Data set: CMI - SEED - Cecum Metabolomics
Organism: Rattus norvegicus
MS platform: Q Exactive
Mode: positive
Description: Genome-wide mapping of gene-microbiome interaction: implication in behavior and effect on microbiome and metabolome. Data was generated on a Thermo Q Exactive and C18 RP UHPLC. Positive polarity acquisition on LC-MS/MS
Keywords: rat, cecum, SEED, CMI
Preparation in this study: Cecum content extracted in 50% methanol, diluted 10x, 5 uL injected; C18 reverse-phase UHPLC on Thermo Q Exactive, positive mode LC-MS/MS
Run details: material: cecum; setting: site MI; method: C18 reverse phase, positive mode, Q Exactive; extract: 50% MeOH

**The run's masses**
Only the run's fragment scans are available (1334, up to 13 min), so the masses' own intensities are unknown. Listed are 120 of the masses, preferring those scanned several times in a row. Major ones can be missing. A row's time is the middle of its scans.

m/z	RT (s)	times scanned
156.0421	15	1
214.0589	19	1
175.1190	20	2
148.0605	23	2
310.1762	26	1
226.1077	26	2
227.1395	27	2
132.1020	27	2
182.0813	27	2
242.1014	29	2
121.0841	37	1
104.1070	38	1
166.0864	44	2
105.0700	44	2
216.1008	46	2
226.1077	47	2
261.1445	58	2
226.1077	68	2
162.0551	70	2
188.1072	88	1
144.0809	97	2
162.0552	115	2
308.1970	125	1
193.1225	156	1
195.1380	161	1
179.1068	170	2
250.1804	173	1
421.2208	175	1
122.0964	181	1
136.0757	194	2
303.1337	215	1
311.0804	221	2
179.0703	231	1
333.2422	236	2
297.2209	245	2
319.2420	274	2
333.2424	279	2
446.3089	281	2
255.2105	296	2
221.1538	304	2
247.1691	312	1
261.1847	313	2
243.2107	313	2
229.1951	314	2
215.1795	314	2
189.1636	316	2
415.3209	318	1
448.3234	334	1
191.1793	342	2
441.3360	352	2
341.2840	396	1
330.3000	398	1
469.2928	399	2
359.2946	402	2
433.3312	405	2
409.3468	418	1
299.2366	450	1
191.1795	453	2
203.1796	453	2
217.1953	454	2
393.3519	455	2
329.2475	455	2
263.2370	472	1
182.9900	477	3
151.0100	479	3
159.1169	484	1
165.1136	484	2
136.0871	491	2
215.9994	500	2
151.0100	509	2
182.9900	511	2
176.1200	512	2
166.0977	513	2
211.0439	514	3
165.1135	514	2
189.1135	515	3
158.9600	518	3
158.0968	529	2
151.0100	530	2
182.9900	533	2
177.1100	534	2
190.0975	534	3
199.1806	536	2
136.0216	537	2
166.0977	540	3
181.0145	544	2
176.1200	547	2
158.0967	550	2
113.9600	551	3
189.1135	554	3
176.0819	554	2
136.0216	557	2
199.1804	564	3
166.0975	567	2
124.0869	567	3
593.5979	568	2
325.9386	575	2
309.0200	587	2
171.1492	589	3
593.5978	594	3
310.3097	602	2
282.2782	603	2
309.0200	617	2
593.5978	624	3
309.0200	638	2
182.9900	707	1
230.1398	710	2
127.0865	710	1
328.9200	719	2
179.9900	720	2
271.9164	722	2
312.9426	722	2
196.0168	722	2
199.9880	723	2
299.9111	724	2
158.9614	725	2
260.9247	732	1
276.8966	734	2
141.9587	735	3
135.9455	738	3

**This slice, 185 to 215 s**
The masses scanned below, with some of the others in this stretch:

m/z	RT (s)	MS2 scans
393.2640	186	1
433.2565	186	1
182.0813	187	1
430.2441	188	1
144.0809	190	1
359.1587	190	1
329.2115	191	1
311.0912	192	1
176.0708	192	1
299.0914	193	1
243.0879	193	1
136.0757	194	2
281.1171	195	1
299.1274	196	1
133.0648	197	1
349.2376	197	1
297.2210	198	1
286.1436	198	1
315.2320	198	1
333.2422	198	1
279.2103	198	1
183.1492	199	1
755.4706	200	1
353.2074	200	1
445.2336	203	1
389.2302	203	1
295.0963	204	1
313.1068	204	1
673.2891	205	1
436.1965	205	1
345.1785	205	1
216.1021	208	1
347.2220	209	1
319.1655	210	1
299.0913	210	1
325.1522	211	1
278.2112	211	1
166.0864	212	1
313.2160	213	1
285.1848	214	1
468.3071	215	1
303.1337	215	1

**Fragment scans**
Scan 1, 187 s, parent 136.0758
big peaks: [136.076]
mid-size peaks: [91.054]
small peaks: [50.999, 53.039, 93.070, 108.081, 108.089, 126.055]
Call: Composition C8H10NO+; not identified further. (p = 1.00).
Annotated peaks:
  53.039: C4H5+ (loss of C4H5NO)
  91.054: C7H7+ (loss of CH3NO)
  93.070: C7H9+ (loss of HNCO)
  108.081: C7H10N+ (loss of CO)
  136.076: C8H10NO+ precursor

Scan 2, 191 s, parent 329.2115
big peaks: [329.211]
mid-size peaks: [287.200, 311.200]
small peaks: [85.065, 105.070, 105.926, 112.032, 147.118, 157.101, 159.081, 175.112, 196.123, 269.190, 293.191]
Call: Composition C21H29O3+; not identified further. (p = 1.00).
Annotated peaks:
  85.065: C5H9O+
  105.070: C8H9+
  147.118: C11H15+
  157.101: C12H13+
  159.081: C11H11O+
  175.112: C12H15O+
  269.190: C19H25O+ (loss of C2H4O2)
  287.200: C19H27O2+ (loss of C2H2O)
  293.191: C21H25O+ (loss of 2 H2O)
  311.200: C21H27O2+ (loss of H2O)
  329.211: C21H29O3+ precursor

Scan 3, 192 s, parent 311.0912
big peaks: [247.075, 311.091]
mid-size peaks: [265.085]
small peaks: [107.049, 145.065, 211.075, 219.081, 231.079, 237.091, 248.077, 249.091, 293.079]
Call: Likely formula C18H14O5 ([M+H]+, ion C18H15O5+). (p = 0.97).
Annotated peaks:
  107.049: C7H7O+
  211.075: C14H11O2+
  219.081: C16H11O+ (loss of C2H4O4)
  237.091: C16H13O2+ (loss of C2H2O3)
  247.075: C17H11O2+ (loss of CH2O2 + H2O)
  249.091: C17H13O2+ (loss of CH2O3)
  265.085: C17H13O3+ (loss of CH2O2)
  311.091: C18H15O5+ precursor

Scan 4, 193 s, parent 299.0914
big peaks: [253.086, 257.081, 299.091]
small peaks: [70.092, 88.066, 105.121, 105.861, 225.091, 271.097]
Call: Composition C17H15O5+; not identified further. (p = 1.00).
Annotated peaks:
  225.091: C15H13O2+ (loss of C2H2O3)
  253.086: C16H13O3+ (loss of CH2O2)
  257.081: C15H13O4+ (loss of C2H2O)
  271.097: C16H15O4+ (loss of CO)
  299.091: C17H15O5+ precursor

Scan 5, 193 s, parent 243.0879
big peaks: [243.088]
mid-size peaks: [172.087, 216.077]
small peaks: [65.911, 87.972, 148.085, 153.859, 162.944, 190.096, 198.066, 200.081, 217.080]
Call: [M+H]+ of lumichrome (C12H10N4O2); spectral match. c1c(C)c(C)cc2nc3c(O)nc(O)nc3nc12. (Organoheterocyclic compounds > Pteridines and derivatives).
Annotated peaks:
  172.087: C10H10N3+ (loss of C2HNO2)
  198.066: C11H8N3O+ (loss of CH3NO)
  200.081: C11H10N3O+ (loss of HNCO)
  216.077: C11H10N3O2+ (loss of HCN)
  243.088: C12H11N4O2+ precursor

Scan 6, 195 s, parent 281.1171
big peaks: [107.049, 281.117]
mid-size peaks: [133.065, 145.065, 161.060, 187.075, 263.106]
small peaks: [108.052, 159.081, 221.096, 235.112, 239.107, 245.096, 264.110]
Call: Composition C18H17O3+; not identified further. (p = 1.00).
Annotated peaks:
  107.049: C7H7O+
  133.065: C9H9O+
  145.065: C10H9O+
  159.081: C11H11O+
  161.060: C10H9O2+
  187.075: C12H11O2+ (loss of C6H6O)
  235.112: C17H15O+ (loss of CH2O2)
  239.107: C16H15O2+ (loss of C2H2O)
  263.106: C18H15O2+ (loss of H2O)
  281.117: C18H17O3+ precursor

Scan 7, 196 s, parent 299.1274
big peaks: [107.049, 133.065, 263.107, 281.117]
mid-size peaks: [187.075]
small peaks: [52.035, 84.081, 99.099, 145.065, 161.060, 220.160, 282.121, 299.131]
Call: [M+H]+, C18H18O4, C1(Cc2cccc(O)c2)COC(=O)C1Cc1cccc(O)c1, Enterolactone [level 2]. Compound class: Lignans, neolignans and related compounds / Furanoid lignans.
Annotated peaks:
  107.049: C7H7O+ (*Cc1cccc(O)c1)
  133.065: C9H9O+
  145.065: C10H9O+
  161.060: C10H9O2+
  187.075: C12H11O2+
  263.107: C18H15O2+ (loss of 2 H2O)
  281.117: C18H17O3+ (loss of H2O)
  299.131: C18H19O4+ precursor

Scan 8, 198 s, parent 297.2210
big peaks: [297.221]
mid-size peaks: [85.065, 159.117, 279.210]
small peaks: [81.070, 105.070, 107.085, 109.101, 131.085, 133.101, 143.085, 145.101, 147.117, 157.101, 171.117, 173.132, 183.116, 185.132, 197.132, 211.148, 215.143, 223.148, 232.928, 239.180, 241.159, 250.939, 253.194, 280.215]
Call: Composition C21H29O+; not identified further. (p = 0.96). Class: Steroids and steroid derivatives.
Annotated peaks:
  81.070: C6H9+
  85.065: C5H9O+
  105.070: C8H9+
  107.085: C8H11+
  109.101: C8H13+
  131.085: C10H11+
  133.101: C10H13+
  143.085: C11H11+
  145.101: C11H13+
  147.117: C11H15+
  157.101: C12H13+
  159.117: C12H15+
  171.117: C13H15+
  173.132: C13H17+
  183.116: C14H15+
  185.132: C14H17+
  197.132: C15H17+
  211.148: C16H19+ (loss of C5H10O)
  215.143: C15H19O+ (loss of C6H10)
  223.148: C17H19+ (loss of C4H10O)
  239.180: C18H23+ (loss of C3H6O)
  241.159: C17H21O+ (loss of C4H8)
  253.194: C19H25+ (loss of C2H4O)
  279.210: C21H27+ (loss of H2O)
  297.221: C21H29O+ precursor

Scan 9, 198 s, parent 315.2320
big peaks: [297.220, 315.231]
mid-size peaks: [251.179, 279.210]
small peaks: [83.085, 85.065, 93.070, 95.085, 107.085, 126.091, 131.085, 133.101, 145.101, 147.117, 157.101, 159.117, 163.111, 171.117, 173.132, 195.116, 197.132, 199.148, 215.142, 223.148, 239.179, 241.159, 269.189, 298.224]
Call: Composition C21H31O2+; not identified further. (p = 1.00). Class: Steroids and steroid derivatives.
Annotated peaks:
  83.085: C6H11+
  85.065: C5H9O+
  93.070: C7H9+
  95.085: C7H11+
  107.085: C8H11+
  131.085: C10H11+
  133.101: C10H13+
  145.101: C11H13+
  147.117: C11H15+
  157.101: C12H13+
  159.117: C12H15+
  163.111: C11H15O+
  171.117: C13H15+
  173.132: C13H17+
  197.132: C15H17+
  199.148: C15H19+
  215.142: C15H19O+
  239.179: C18H23+ (loss of C3H8O2)
  241.159: C17H21O+ (loss of C4H10O)
  251.179: C19H23+
  279.210: C21H27+ (loss of 2 H2O)
  297.220: C21H29O+ (loss of H2O)
  315.231: C21H31O2+ precursor

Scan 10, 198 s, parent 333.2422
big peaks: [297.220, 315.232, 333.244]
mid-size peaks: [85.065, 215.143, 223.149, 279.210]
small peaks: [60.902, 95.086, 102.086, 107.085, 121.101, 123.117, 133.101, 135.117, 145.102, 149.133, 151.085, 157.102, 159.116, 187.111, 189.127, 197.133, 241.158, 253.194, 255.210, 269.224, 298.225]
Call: [M+H]+ of C21H32O3; a weak lead is Alfaxalone, CC(=O)C1CCC2C3CCC4CC(O)CCC4(C)C3C(=O)CC12C or something close to it. (p = 0.68).
Annotated peaks:
  85.065: C5H9O+
  95.086: C7H11+
  107.085: C8H11+
  121.101: C9H13+
  123.117: C9H15+
  133.101: C10H13+
  135.117: C10H15+
  145.102: C11H13+
  149.133: C11H17+
  157.102: C12H13+
  159.116: C12H15+
  187.111: C13H15O+
  189.127: C13H17O+
  215.143: C15H19O+
  253.194: C19H25+
  255.210: C19H27+ (loss of C2H6O3)
  279.210: C21H27+ (loss of 3 H2O)
  315.232: C21H31O2+ (loss of H2O)
  333.244: C21H33O3+ precursor
Possible structures for C21H32O3 [M+H]+ (probability):
  Alfaxalone, CC(=O)C1CCC2C3CCC4CC(O)CCC4(C)C3C(=O)CC12C: 0.46
  CC(=O)C1CCC2C3CCC4CC(O)CCC4(C)C3C3OC3C12C: 0.07
  CC(=O)C1CCC2C3CCC4CC(O)CCC4(C)C34OC4CC12C: 0.05
  CC1OC2C(=O)C3C(CCC4CC(O)CCC43C)C3CCC1C23C: 0.05
  CC(=O)C1CCC2C3CCC4CCC(O)CC4(C)C3C(=O)CC12C: 0.05
  not listed: 0.32

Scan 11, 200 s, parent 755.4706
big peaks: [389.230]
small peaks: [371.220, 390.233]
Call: Composition C42H68NaO10+; not identified further. (p = 0.95). Class: Fatty Acyls.
Annotated peaks:
  371.220: C21H32NaO4+
  389.230: C21H34NaO5+

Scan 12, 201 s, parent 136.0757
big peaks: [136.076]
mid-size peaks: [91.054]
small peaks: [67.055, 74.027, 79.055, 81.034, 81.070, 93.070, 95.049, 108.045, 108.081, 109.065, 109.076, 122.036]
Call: Composition C8H10NO+; not identified further. (p = 0.98).
Annotated peaks:
  67.055: C5H7+ (loss of C3H3NO)
  79.055: C6H7+ (loss of C2H3NO)
  81.034: C5H5O+ (loss of C3H5N)
  81.070: C6H9+ (loss of C2HNO)
  91.054: C7H7+ (loss of CH3NO)
  93.070: C7H9+ (loss of HNCO)
  95.049: C6H7O+ (loss of C2H3N)
  108.045: C6H6NO+ (loss of C2H4)
  108.081: C7H10N+ (loss of CO)
  109.065: C7H9O+ (loss of HCN)
  136.076: C8H10NO+ precursor

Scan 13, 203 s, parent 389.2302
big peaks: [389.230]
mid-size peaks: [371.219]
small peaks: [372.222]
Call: [M+Na]+ of C21H34O5; best candidate, uncertain: Arbaprostil, CCCCCC(C)(O)C=CC1C(O)CC(=O)C1CC=CCCCC(=O)O. (p = 0.65). Class: Fatty Acyls.
Annotated peaks:
  371.219: C21H32NaO4+ (loss of H2O)
  389.230: C21H34NaO5+ precursor
Possible structures for C21H34O5 [M+Na]+ (probability):
  Arbaprostil, CCCCCC(C)(O)C=CC1C(O)CC(=O)C1CC=CCCCC(=O)O: 0.65
  Prostaglandin E2 methyl ester, CCCCCC(O)C=CC1C(O)CC(=O)C1CC=CCCCC(=O)OC: 0.04
  CCCCCC(O)C=CC1C(CCCCCCC(=O)O)=C(C=O)CC1O: 0.03
  not listed: 0.28

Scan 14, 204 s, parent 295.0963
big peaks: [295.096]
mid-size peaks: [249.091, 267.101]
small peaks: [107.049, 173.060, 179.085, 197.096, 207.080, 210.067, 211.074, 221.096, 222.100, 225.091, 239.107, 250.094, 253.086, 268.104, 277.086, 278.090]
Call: Composition C18H15O4+; not identified further. (p = 1.00).
Annotated peaks:
  107.049: C7H7O+
  207.080: C15H11O+ (loss of C3H4O3)
  221.096: C16H13O+ (loss of C2H2O3)
  225.091: C15H13O2+ (loss of C3H2O2)
  249.091: C17H13O2+ (loss of CH2O2)
  253.086: C16H13O3+ (loss of C2H2O)
  267.101: C17H15O3+ (loss of CO)
  277.086: C18H13O3+ (loss of H2O)
  295.096: C18H15O4+ precursor

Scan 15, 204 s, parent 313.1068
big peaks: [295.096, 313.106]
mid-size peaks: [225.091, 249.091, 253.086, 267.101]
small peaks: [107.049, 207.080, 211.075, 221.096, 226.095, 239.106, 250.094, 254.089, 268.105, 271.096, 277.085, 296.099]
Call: Likely formula C18H16O5 ([M+H]+, ion C18H17O5+). (p = 0.90).
Annotated peaks:
  221.096: C16H13O+ (loss of C2H4O4)
  225.091: C15H13O2+ (loss of C3H4O3)
  249.091: C17H13O2+ (loss of CH2O2 + H2O)
  253.086: C16H13O3+ (loss of C2H4O2)
  267.101: C17H15O3+ (loss of CH2O2)
  277.085: C18H13O3+ (loss of 2 H2O)
  295.096: C18H15O4+ (loss of H2O)
  313.106: C18H17O5+ precursor

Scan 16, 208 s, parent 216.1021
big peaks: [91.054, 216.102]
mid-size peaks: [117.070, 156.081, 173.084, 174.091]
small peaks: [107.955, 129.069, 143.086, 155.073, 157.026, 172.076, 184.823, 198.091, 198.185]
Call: Composition C13H14NO2+; not identified further. (p = 0.99).
Annotated peaks:
  91.054: C7H7+
  117.070: C9H9+ (loss of C4H5NO2)
  129.069: C10H9+ (loss of C3H5NO2)
  143.086: C11H11+ (loss of C2H3NO2)
  155.073: C11H9N+•
  156.081: C11H10N+ (loss of C2H4O2)
  172.076: C11H10NO+ (loss of C2H4O)
  173.084: C11H11NO+•
  174.091: C11H12NO+ (loss of C2H2O)
  198.091: C13H12NO+ (loss of H2O)
  216.102: C13H14NO2+ precursor

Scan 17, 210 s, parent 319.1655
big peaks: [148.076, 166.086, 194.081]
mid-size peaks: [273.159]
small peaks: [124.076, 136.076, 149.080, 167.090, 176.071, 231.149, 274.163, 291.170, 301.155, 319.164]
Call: Likely formula C17H22N2O4 ([M+H]+, ion C17H23N2O4+). (p = 0.86).
Annotated peaks:
  136.076: C8H10NO+
  148.076: C9H10NO+
  166.086: C9H12NO2+
  176.071: C10H10NO2+
  194.081: C10H12NO3+
  231.149: C14H19N2O+ (loss of C3H4O3)
  273.159: C16H21N2O2+ (loss of CH2O2)
  291.170: C16H23N2O3+ (loss of CO)
  301.155: C17H21N2O3+ (loss of H2O)
  319.164: C17H23N2O4+ precursor

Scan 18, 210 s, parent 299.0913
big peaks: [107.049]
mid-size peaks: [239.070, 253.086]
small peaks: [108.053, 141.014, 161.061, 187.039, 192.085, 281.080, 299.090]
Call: Composition C17H15O5+; not identified further. (p = 1.00).
Annotated peaks:
  107.049: C7H7O+
  239.070: C15H11O3+ (loss of C2H4O2)
  253.086: C16H13O3+ (loss of CH2O2)
  281.080: C17H13O4+ (loss of H2O)
  299.090: C17H15O5+ precursor

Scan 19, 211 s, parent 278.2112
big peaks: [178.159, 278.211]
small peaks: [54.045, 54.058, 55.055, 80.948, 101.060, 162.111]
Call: Composition C17H28NO2+; not identified further. (p = 1.00).
Annotated peaks:
  55.055: C4H7+
  101.060: C5H9O2+
  178.159: C12H20N+
  278.211: C17H28NO2+ precursor

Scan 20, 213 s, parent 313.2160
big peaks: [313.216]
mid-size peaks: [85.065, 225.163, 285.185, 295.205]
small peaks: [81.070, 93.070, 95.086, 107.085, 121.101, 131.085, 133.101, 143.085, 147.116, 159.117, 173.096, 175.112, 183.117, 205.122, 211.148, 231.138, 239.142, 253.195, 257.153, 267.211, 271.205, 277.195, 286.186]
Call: Composition C21H29O2+; not identified further. (p = 1.00). Class: Steroids and steroid derivatives.
Annotated peaks:
  81.070: C6H9+
  85.065: C5H9O+
  93.070: C7H9+
  95.086: C7H11+
  107.085: C8H11+
  121.101: C9H13+
  131.085: C10H11+
  133.101: C10H13+
  143.085: C11H11+
  147.116: C11H15+
  159.117: C12H15+
  173.096: C12H13O+
  175.112: C12H15O+
  183.117: C14H15+
  205.122: C13H17O2+
  211.148: C16H19+
  225.163: C17H21+ (loss of C4H8O2)
  231.138: C15H19O2+ (loss of C6H10)
  239.142: C17H19O+ (loss of C4H10O)
  253.195: C19H25+ (loss of C2H4O2)
  257.153: C17H21O2+ (loss of C4H8)
  267.211: C20H27+ (loss of CH2O2)
  271.205: C19H27O+ (loss of C2H2O)
  277.195: C21H25+ (loss of 2 H2O)
  285.185: C19H25O2+ (loss of C2H4)
  295.205: C21H27O+ (loss of H2O)
  313.216: C21H29O2+ precursor

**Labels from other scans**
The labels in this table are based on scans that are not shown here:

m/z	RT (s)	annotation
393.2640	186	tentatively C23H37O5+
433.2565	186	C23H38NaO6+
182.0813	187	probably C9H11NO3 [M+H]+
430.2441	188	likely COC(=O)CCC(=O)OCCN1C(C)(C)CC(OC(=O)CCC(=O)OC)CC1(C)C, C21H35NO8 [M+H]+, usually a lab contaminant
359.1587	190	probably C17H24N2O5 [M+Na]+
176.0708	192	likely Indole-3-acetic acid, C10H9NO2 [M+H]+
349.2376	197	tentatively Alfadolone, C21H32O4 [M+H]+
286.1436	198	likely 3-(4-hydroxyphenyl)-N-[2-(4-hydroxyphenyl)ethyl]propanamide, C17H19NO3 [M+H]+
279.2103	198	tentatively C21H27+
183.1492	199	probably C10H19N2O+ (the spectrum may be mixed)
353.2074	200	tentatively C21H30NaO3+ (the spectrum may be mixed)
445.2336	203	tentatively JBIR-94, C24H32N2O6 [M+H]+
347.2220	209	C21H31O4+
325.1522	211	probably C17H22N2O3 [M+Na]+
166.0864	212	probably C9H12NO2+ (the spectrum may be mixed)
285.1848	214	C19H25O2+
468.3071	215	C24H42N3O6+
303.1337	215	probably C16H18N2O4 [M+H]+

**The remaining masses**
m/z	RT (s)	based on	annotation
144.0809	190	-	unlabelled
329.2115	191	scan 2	C21H29O3+
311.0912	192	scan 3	probably C18H14O5 [M+H]+
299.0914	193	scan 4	C17H15O5+
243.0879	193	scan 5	putatively lumichrome, C12H10N4O2 [M+H]+
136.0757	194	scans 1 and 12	C8H10NO+
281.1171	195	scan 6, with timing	probably [M+H-H2O]+ of the molecule that gives 299.1274 (putatively Enterolactone)
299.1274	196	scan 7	putatively Enterolactone, C18H18O4 [M+H]+
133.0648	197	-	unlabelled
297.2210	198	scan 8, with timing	probably [M+H-2H2O]+ of the molecule that gives 333.2422 (tentatively Alfaxalone or an isomer)
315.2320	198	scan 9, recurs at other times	C21H31O2+ (perhaps background, or a peak's tail)
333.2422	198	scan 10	tentatively Alfaxalone or an isomer, C21H32O3 [M+H]+
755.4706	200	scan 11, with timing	probably [2M+Na]+ of the molecule that gives 389.2302 (tentatively Arbaprostil)
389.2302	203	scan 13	tentatively Arbaprostil, C21H34O5 [M+Na]+
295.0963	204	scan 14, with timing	probably [M+H-H2O]+ of the molecule that gives 313.1068 (C18H16O5)
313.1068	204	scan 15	probably C18H16O5 [M+H]+
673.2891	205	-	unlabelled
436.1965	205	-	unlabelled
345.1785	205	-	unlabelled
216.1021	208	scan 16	C13H14NO2+
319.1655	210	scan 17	probably C17H22N2O4 [M+H]+
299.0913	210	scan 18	C17H15O5+
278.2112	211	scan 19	C17H28NO2+
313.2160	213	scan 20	C21H29O2+

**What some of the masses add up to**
- At 196 s, 2 masses probably come from one molecule, putatively Enterolactone (C18H18O4): 299.1274 [M+H]+ and 281.1171 [M+H-H2O]+.
- At 198 s, 2 masses probably come from one molecule, tentatively Alfaxalone or an isomer (C21H32O3): 333.2422 [M+H]+ and 297.2210 [M+H-2H2O]+.
- At 203 s, 2 masses probably come from one molecule, tentatively Arbaprostil (C21H34O5): 389.2302 [M+Na]+ and 755.4706 [2M+Na]+.
- At 204 s, 2 masses probably come from one molecule, C18H16O5: 313.1068 [M+H]+ and 295.0963 [M+H-H2O]+.